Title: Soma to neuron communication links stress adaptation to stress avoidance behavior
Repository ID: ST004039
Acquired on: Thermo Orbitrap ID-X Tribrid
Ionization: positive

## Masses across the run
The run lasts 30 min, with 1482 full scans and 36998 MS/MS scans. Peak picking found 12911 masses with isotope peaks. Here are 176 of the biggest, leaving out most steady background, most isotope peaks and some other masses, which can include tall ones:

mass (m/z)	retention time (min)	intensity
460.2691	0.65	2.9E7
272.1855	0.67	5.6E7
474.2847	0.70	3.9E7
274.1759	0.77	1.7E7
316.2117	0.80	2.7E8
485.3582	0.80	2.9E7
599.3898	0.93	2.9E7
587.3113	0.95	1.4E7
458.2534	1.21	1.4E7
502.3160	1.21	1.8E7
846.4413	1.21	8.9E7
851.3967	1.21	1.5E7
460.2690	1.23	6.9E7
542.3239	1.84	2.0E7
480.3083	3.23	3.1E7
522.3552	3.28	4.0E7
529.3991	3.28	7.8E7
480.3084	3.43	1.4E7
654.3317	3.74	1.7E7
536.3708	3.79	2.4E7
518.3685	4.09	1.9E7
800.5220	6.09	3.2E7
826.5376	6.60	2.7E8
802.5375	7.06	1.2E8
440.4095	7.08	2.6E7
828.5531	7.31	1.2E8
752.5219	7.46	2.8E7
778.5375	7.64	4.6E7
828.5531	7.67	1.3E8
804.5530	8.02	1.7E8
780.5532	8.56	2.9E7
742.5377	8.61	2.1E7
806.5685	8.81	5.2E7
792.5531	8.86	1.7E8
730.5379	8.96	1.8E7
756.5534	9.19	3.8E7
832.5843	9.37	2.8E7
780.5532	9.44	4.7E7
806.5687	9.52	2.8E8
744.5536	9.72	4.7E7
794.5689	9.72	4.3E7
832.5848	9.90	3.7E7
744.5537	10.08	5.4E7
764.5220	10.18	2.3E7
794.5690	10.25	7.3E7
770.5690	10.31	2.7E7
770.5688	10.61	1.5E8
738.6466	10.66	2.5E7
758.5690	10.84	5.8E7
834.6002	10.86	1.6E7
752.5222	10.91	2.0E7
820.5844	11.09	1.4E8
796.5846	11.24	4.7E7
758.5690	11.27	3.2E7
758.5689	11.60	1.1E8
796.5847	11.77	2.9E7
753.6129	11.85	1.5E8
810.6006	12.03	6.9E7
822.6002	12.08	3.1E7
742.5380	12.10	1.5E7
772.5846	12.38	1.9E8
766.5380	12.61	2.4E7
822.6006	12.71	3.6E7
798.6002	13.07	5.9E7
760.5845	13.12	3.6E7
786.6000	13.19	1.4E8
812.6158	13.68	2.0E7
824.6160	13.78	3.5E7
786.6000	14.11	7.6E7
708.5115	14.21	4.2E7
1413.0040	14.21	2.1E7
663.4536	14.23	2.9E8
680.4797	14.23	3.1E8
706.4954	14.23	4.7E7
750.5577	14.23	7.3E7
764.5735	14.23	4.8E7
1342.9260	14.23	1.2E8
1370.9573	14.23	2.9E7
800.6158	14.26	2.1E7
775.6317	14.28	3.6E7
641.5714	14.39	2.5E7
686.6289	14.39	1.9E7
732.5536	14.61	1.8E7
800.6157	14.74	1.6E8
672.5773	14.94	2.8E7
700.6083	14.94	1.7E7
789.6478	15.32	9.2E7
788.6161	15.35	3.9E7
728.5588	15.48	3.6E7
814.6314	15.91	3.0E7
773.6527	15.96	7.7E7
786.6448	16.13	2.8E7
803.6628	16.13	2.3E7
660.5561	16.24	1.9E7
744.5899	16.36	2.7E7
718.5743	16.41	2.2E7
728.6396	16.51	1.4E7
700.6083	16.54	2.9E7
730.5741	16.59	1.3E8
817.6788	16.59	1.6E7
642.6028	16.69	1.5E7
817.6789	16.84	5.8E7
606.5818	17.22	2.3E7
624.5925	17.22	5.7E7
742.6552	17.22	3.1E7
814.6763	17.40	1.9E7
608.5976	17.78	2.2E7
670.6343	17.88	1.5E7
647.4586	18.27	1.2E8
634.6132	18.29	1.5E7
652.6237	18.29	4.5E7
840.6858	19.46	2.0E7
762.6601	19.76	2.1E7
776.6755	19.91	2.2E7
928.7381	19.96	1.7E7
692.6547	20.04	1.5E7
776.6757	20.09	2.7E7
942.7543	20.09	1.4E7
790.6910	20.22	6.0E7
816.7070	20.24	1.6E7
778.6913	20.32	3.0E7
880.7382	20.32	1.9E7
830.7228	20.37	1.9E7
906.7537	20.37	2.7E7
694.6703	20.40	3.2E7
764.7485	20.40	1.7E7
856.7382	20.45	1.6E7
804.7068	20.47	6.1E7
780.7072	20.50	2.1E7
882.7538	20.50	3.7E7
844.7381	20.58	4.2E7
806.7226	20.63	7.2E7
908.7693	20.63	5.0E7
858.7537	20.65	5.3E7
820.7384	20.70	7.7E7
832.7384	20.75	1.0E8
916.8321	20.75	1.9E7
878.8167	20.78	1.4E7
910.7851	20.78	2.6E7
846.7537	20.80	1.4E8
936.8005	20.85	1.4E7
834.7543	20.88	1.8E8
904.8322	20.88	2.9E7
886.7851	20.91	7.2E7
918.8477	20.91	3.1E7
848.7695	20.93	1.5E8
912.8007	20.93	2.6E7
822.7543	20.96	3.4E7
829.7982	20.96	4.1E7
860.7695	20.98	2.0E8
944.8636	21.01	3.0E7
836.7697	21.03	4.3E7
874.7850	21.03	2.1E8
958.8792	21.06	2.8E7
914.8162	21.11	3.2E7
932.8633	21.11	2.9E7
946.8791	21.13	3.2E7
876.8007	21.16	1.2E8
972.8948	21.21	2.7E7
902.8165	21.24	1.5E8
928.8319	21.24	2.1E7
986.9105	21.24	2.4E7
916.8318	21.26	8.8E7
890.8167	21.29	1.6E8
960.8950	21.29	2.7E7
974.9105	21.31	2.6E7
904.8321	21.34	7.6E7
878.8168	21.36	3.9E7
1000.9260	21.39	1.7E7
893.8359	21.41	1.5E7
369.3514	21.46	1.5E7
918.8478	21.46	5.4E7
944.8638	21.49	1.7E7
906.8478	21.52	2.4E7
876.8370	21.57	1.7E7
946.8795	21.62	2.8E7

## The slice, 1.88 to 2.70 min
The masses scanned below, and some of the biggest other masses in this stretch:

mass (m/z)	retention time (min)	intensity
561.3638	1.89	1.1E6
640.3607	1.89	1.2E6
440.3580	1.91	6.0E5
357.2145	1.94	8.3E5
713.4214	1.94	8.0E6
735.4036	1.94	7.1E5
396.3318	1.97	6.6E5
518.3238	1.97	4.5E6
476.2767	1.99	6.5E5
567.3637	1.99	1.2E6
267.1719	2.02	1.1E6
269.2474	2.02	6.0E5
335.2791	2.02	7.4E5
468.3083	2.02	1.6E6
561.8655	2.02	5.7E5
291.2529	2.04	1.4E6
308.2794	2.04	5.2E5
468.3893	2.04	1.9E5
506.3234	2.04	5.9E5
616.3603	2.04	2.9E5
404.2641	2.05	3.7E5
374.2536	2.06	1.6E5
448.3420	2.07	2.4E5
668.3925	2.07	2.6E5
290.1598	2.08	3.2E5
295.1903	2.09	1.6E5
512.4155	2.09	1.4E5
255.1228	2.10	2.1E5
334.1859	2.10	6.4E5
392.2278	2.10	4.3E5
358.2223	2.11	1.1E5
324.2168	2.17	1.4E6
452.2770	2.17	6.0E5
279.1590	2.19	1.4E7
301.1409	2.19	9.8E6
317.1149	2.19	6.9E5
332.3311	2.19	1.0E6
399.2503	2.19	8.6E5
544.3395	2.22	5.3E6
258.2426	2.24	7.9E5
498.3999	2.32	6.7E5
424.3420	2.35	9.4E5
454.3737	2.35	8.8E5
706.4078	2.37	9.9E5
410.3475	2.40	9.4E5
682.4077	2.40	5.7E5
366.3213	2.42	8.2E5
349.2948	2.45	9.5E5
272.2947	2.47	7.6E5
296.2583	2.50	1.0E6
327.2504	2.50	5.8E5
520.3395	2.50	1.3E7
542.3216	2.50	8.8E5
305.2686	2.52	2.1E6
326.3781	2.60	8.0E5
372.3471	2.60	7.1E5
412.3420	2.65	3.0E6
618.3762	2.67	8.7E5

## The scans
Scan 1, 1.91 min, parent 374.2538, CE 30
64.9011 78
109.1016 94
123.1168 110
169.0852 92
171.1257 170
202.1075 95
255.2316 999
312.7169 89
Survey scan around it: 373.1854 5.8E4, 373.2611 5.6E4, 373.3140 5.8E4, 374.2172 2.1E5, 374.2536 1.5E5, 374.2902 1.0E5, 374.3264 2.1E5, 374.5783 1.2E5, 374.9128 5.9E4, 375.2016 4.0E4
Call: Best ion formula, uncertain: C19H36NO6+. The spectrum may be mixed.
Peak assignments:
  255.2316 C16H31O2+
  202.1075 C9H16NO4+
  169.0852 C9H13O3+
  123.1168 C9H15+
  109.1016 C8H13+

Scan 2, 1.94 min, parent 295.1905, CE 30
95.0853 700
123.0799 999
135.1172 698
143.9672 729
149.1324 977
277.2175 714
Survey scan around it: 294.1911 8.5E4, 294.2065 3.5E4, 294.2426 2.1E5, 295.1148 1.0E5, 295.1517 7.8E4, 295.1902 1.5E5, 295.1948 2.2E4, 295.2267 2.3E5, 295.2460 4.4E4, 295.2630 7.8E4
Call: Best ion formula, uncertain: C17H27O4+. The spectrum may be mixed.
Peak assignments:
  149.1324 C11H17+
  135.1172 C10H15+
  123.0799 C8H11O+
  95.0853 C7H11+
Ranked candidates for C17H26O4 [M+H]+:
  CCC1OC(=O)C(C)C(=O)C(C)CC(C)C(=O)C=CC1C (16%)
  (2-methyl-2-adamantyl) 2-propanoyloxypropanoate, CCC(=O)OC(C)C(=O)OC1(C)C2CC3CC(C2)CC1C3 (6%)
  4-[1-(1-adamantyl)propoxy]-4-oxobutanoic acid, CCC(OC(=O)CCC(=O)O)C12CC3CC(CC(C3)C1)C2 (4%)
  other (74%)

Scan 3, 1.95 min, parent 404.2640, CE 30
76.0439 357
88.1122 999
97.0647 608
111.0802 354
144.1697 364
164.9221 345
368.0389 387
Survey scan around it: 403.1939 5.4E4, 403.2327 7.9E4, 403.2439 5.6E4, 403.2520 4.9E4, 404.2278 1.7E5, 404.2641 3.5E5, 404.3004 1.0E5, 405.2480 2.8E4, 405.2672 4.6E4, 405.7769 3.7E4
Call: Best ion formula, uncertain: C20H38NO7+. This scan alone may not settle the call.
Peak assignments:
  111.0802 C7H11O+
  97.0647 C6H9O+
  88.1122 C5H14N+

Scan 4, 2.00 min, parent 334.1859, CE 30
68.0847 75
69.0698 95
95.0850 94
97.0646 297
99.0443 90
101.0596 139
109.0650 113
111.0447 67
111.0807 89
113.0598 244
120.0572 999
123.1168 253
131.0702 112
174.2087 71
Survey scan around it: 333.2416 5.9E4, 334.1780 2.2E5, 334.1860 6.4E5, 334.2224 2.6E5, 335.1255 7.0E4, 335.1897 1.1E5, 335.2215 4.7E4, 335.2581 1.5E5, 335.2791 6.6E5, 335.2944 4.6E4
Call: Best ion formula, uncertain: C15H28NO7+. This scan alone may not settle the call.
Peak assignments:
  131.0702 C6H11O3+
  123.1168 C9H15+
  120.0572 C8H8O+•
  113.0598 C6H9O2+
  111.0807 C7H11O+
  111.0447 C6H7O2+
  109.0650 C7H9O+
  101.0596 C5H9O2+
  99.0443 C5H7O2+
  97.0646 C6H9O+
  95.0850 C7H11+
  69.0698 C5H9+

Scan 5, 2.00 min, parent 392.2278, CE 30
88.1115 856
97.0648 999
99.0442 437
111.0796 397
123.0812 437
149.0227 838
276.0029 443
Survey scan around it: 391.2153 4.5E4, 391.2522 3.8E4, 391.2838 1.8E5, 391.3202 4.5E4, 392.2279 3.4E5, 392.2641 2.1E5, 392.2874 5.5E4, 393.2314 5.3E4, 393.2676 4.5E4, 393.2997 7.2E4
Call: Best ion formula, uncertain: C18H34NO8+. This scan alone may not settle the call.
Peak assignments:
  149.0227 C8H5O3+
  123.0812 C8H11O+
  111.0796 C7H11O+
  99.0442 C5H7O2+
  97.0648 C6H9O+
  88.1115 C5H14N+

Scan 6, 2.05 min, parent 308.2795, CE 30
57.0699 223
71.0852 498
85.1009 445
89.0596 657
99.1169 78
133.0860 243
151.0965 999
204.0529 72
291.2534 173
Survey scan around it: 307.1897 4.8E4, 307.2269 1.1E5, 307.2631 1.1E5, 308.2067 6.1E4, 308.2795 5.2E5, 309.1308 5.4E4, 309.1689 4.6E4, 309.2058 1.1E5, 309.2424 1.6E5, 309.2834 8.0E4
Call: C16H38NO4+; most likely C16H34O4 as [M+NH4]+. No structure assigned.
Peak assignments:
  291.2534 C16H35O4+ (NH3 lost)
  151.0965 C6H15O4+
  99.1169 C7H15+
  85.1009 C6H13+
  71.0852 C5H11+
  57.0699 C4H9+
Ranked candidates for C16H34O4 [M+NH4]+:
  2-[2-(2-decoxyethoxy)ethoxy]ethanol, CCCCCCCCCCOCCOCCOCCO (49%)
  2-[2-[2-(8-methylnonoxy)ethoxy]ethoxy]ethanol, CC(C)CCCCCCCOCCOCCOCCO (14%)
  2-[2-[2-(3-methylnonoxy)ethoxy]ethoxy]ethanol, CCCCCCC(C)CCOCCOCCOCCO (6%)
  2-[2-[2-(7-methylnonoxy)ethoxy]ethoxy]ethanol, CCC(C)CCCCCCOCCOCCOCCO (4%)
  other (27%)

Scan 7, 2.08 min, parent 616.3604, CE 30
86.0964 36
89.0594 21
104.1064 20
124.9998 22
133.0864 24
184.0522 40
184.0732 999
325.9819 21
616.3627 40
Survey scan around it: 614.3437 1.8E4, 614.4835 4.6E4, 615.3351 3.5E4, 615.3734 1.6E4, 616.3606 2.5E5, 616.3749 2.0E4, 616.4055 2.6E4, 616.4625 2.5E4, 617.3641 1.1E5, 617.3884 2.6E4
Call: Candidate ion formulas, none certain: C31H55NO9P+ 0.86. If right, neutral C31H54NO9P, [M+H]+.

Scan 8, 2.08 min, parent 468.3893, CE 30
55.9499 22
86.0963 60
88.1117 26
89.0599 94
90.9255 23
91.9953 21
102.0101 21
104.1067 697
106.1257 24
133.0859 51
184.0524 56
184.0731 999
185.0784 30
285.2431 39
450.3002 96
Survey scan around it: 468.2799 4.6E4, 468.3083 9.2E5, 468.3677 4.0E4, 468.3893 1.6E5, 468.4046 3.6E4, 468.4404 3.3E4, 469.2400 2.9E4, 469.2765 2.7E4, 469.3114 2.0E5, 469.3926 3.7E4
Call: Low-mass fragments fit 133.0859 C6H13O3+, 104.1067 C5H14NO+, 89.0599 C4H9O2+, 86.0963 C5H12N+. Commonly read as 104.1067 (choline), though other structures fit. The spectrum may be mixed.

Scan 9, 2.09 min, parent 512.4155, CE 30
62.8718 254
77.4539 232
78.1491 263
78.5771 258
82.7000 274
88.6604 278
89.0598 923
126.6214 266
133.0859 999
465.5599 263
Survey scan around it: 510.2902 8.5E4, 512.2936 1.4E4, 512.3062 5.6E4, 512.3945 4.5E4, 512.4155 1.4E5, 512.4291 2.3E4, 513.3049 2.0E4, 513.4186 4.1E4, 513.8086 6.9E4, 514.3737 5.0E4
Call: C26H58NO8+; most likely C26H54O8 as [M+NH4]+. No structure assigned. Much of the strong signal is not assigned to this ion.

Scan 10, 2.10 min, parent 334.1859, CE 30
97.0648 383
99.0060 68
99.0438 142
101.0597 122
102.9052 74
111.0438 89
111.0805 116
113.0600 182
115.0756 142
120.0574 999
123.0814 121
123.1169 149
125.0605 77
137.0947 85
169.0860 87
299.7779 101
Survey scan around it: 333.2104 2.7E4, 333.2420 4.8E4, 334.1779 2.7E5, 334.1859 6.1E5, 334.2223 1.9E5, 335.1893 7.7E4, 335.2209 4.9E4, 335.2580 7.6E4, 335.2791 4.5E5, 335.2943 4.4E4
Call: Best ion formula, uncertain: C15H28NO7+. This scan alone may not settle the call.
Peak assignments:
  169.0860 C9H13O3+
  123.1169 C9H15+
  120.0574 C8H8O+•
  115.0756 C6H11O2+
  113.0600 C6H9O2+
  111.0805 C7H11O+
  111.0438 C6H7O2+
  101.0597 C5H9O2+
  99.0438 C5H7O2+
  97.0648 C6H9O+

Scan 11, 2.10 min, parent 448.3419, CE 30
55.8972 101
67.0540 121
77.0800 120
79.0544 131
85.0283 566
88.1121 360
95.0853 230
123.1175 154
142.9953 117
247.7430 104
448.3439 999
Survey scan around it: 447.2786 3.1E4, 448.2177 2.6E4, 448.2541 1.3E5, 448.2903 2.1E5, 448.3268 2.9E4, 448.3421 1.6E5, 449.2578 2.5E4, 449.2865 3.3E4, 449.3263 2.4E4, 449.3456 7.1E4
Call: Best ion formula, uncertain: C27H46NO4+. The spectrum may be mixed.
Peak assignments:
  448.3439 C27H46NO4+ precursor
  123.1175 C9H15+
  95.0853 C7H11+
  88.1121 C5H14N+
  85.0283 C4H5O2+
  79.0544 C6H7+
  67.0540 C5H7+

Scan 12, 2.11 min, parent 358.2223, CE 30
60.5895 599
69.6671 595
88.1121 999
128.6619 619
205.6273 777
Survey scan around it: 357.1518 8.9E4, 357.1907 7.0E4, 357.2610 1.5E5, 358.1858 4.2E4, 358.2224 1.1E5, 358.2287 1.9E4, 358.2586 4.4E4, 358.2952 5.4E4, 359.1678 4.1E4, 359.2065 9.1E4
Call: Best ion formula, uncertain: C18H32NO6+. Another ion of the same compound would help confirm this. Much of the strong signal is not assigned to this ion. The spectrum may be mixed.

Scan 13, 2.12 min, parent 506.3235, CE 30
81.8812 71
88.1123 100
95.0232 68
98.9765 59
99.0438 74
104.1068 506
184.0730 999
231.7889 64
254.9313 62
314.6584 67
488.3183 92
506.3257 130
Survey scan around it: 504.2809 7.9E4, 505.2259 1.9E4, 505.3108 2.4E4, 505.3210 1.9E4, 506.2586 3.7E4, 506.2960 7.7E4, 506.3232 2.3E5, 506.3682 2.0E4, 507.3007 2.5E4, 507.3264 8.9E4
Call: Lipid: LPC 17:2 (C25H48NO7P, [M+H]+).
Peak assignments:
  506.3257 C25H49NO7P+ precursor
  184.0730 C5H15NO4P+
  104.1068 C5H14NO+
  99.0438 C5H7O2+
  88.1123 C5H14N+

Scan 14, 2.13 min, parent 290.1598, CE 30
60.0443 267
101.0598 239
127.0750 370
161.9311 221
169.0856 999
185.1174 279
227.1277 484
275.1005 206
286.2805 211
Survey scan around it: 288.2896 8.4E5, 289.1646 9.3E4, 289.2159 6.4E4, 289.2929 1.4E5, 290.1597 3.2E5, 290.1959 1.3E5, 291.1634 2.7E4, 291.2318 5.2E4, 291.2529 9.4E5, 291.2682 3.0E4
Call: Ion formula C13H24NO6+; adduct and structure open.
Peak assignments:
  227.1277 C12H19O4+ (CH5NO2 lost)
  185.1174 C10H17O3+
  169.0856 C9H13O3+
  127.0750 C7H11O2+
  101.0598 C5H9O2+

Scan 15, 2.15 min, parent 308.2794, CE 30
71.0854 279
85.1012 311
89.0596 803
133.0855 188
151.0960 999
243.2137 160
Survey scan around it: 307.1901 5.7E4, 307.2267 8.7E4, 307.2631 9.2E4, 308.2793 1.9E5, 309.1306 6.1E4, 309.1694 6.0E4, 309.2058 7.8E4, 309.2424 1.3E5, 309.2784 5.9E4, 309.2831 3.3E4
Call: C16H38NO4+; most likely C16H34O4 as [M+NH4]+. No structure assigned. Class: Organooxygen compounds.
Peak assignments:
  151.0960 C6H15O4+
  85.1012 C6H13+
  71.0854 C5H11+
Ranked candidates for C16H34O4 [M+NH4]+:
  2-[2-(2-decoxyethoxy)ethoxy]ethanol, CCCCCCCCCCOCCOCCOCCO (49%)
  2-[2-[2-(8-methylnonoxy)ethoxy]ethoxy]ethanol, CC(C)CCCCCCCOCCOCCOCCO (14%)
  2-[2-[2-(3-methylnonoxy)ethoxy]ethoxy]ethanol, CCCCCCC(C)CCOCCOCCOCCO (6%)
  2-[2-[2-(7-methylnonoxy)ethoxy]ethoxy]ethanol, CCC(C)CCCCCCOCCOCCOCCO (4%)
  other (27%)

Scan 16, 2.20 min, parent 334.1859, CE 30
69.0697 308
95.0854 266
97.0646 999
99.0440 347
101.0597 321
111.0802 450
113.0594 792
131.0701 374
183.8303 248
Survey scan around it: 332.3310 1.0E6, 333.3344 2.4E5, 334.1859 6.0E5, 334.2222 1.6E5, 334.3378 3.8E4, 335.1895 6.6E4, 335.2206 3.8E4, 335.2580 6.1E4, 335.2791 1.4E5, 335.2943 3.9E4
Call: Ion formula C15H28NO7+; adduct and structure open.
Peak assignments:
  131.0701 C6H11O3+
  113.0594 C6H9O2+
  111.0802 C7H11O+
  101.0597 C5H9O2+
  99.0440 C5H7O2+
  97.0646 C6H9O+
  95.0854 C7H11+
  69.0697 C5H9+

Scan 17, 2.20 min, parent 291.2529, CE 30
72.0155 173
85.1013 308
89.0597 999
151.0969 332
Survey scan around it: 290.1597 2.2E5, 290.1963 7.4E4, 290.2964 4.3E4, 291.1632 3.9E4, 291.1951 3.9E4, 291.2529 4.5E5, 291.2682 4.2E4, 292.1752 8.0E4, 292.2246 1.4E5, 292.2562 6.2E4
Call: Appears at about the same time as scan 6, and the two masses fit one molecule, C16H34O4, as [M+NH4]+ there and [M+H]+ here. Tentatively 2-[2-(2-decoxyethoxy)ethoxy]ethanol, CCCCCCCCCCOCCOCCOCCO or a related isomer (C16H34O4, [M+H]+). Class: Organooxygen compounds.
Peak assignments:
  151.0969 C6H15O4+
  85.1013 C6H13+

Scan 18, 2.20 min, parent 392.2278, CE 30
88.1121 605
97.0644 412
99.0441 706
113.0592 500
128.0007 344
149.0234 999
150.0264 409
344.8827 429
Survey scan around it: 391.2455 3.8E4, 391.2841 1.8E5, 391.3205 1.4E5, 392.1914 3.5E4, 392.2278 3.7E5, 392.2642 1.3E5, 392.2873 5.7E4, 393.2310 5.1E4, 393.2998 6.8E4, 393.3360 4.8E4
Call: Best ion formula, uncertain: C18H34NO8+.
Peak assignments:
  149.0234 C8H5O3+
  113.0592 C6H9O2+
  99.0441 C5H7O2+
  97.0644 C6H9O+
  88.1121 C5H14N+

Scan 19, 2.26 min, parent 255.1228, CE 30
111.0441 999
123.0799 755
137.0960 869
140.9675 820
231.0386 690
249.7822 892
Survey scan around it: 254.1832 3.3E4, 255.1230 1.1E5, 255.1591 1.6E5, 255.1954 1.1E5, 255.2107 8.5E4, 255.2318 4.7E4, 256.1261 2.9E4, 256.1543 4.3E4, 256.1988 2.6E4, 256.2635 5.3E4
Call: Best ion formula, uncertain: C13H19O5+. This scan alone may not settle the call. The spectrum may be mixed.
Peak assignments:
  137.0960 C9H13O+
  123.0799 C8H11O+
  111.0441 C6H7O2+

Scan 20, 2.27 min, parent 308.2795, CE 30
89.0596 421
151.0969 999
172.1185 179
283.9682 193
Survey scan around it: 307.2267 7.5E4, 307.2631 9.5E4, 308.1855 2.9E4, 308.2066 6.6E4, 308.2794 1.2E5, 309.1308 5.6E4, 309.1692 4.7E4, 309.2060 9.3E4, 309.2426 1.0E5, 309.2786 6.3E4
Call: Comes out with scan 17, and together they fit one molecule, C16H34O4, as [M+H]+ there and [M+NH4]+ here. The ion is then C16H38NO4+.
Peak assignments:
  151.0969 C6H15O4+
Ranked candidates for C16H34O4 [M+NH4]+:
  2-[2-(2-decoxyethoxy)ethoxy]ethanol, CCCCCCCCCCOCCOCCOCCO (18%)
  other (82%)

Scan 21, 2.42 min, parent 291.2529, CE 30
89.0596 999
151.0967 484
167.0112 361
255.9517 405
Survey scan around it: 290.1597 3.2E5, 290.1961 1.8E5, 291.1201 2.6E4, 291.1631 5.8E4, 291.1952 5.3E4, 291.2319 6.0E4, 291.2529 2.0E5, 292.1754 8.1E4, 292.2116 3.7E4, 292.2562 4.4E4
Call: This mass peaks at the same time as that of scan 6, and the two masses fit one molecule, C16H34O4, as [M+NH4]+ there and [M+H]+ here. The ion is then C16H35O4+.
Peak assignments:
  151.0967 C6H15O4+
Ranked candidates for C16H34O4 [M+H]+:
  2-[2-(2-decoxyethoxy)ethoxy]ethanol, CCCCCCCCCCOCCOCCOCCO (18%)
  other (82%)

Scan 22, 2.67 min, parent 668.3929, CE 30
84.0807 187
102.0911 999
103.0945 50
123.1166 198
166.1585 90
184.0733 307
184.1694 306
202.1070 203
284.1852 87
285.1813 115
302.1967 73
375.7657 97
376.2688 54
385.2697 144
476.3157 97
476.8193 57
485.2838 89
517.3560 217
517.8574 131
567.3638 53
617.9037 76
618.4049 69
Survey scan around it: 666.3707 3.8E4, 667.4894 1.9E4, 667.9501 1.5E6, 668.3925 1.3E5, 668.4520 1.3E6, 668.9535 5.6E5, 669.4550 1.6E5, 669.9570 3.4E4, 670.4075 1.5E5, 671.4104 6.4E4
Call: Low-mass fragments fit 166.1585 C11H20N+, 123.1166 C9H15+, 102.0911 C5H12NO+, 84.0807 C5H10N+. Commonly read as 84.0807 (lysine or pipecolate immonium), though other structures fit. The spectrum may be mixed.

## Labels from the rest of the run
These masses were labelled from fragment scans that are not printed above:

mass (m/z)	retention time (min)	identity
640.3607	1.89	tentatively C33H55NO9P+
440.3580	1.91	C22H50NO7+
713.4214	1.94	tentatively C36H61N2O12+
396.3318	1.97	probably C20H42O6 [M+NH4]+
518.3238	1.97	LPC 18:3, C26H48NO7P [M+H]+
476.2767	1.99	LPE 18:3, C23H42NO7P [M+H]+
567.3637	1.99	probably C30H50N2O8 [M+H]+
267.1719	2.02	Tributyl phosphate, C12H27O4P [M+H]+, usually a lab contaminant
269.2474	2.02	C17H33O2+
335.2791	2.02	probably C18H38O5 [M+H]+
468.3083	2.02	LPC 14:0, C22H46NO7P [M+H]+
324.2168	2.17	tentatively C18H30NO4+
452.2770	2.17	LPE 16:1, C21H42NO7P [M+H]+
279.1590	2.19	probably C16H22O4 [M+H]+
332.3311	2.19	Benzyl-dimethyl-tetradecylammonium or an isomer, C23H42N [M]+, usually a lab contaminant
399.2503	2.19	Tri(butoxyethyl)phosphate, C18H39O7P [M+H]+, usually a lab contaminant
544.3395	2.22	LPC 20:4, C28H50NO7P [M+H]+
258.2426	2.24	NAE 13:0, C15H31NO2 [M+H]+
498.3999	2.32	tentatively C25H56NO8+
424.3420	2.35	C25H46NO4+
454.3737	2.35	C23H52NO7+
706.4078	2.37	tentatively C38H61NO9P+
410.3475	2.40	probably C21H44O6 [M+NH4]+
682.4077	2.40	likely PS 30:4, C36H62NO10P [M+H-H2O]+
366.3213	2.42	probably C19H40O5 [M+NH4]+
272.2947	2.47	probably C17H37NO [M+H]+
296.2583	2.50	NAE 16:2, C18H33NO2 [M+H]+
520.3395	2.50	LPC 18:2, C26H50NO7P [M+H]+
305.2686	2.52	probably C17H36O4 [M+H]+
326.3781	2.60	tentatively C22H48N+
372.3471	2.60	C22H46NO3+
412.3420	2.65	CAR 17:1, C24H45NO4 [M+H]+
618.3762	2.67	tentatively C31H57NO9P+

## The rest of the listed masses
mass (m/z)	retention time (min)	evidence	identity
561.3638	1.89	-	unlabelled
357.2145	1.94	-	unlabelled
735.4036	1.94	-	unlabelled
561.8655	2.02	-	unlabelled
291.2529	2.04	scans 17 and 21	tentatively 2-[2-(2-decoxyethoxy)ethoxy]ethanol or an isomer, C16H34O4 [M+H]+, usually a lab contaminant
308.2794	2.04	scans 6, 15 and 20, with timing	probably [M+NH4]+ of the molecule that gives 291.2529 (tentatively 2-[2-(2-decoxyethoxy)ethoxy]ethanol or an isomer), usually a lab contaminant
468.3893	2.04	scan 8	unlabelled
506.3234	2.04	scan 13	LPC 17:2, C25H48NO7P [M+H]+
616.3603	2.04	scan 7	unlabelled
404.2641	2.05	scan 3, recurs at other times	tentatively C20H38NO7+ (perhaps background, or a peak's tail)
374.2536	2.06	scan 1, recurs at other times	tentatively C19H36NO6+ (the spectrum may be mixed) (perhaps background, or a peak's tail)
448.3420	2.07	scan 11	tentatively C27H46NO4+ (the spectrum may be mixed)
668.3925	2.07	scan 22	unlabelled
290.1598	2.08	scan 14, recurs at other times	C13H24NO6+ (perhaps background, or a peak's tail)
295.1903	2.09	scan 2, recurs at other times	tentatively C17H27O4+ (the spectrum may be mixed) (perhaps background, or a peak's tail)
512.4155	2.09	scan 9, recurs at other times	probably C26H54O8 [M+NH4]+ (the spectrum may be mixed) (perhaps background, or a peak's tail)
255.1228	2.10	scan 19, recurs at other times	tentatively C13H19O5+ (the spectrum may be mixed) (perhaps background, or a peak's tail)
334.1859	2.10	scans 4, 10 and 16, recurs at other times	tentatively C15H28NO7+ (perhaps background, or a peak's tail)
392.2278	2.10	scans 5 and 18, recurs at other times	tentatively C18H34NO8+ (perhaps background, or a peak's tail)
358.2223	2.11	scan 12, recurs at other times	tentatively C18H32NO6+ (the spectrum may be mixed) (perhaps background, or a peak's tail)
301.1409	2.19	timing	probably [M+Na]+ of the molecule that gives 279.1590 (C16H22O4)
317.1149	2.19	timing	probably [M+K]+ of the molecule that gives 279.1590 (C16H22O4)
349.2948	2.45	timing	probably [M+H]+ of the molecule that gives 366.3213 (C19H40O5)
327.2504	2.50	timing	probably [M+Na]+ of the molecule that gives 305.2686 (C17H36O4)
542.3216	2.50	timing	probably [M+Na]+ of the molecule that gives 520.3395 (LPC 18:2)

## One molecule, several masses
- At 2.04 min, 2 masses probably come from one molecule, tentatively 2-[2-(2-decoxyethoxy)ethoxy]ethanol or an isomer (C16H34O4), usually a lab contaminant: 291.2529 [M+H]+ and 308.2794 [M+NH4]+.
- At 2.19 min, 3 masses probably come from one molecule, C16H22O4: 279.1590 [M+H]+, 301.1409 [M+Na]+ and 317.1149 [M+K]+.
- At 2.42 min, 2 masses probably come from one molecule, C19H40O5: 366.3213 [M+NH4]+ and 349.2948 [M+H]+.
- At 2.50 min, 2 masses probably come from one molecule, LPC 18:2 (C26H50NO7P): 520.3395 [M+H]+ and 542.3216 [M+Na]+.
- At 2.52 min, 2 masses probably come from one molecule, C17H36O4: 305.2686 [M+H]+ and 327.2504 [M+Na]+.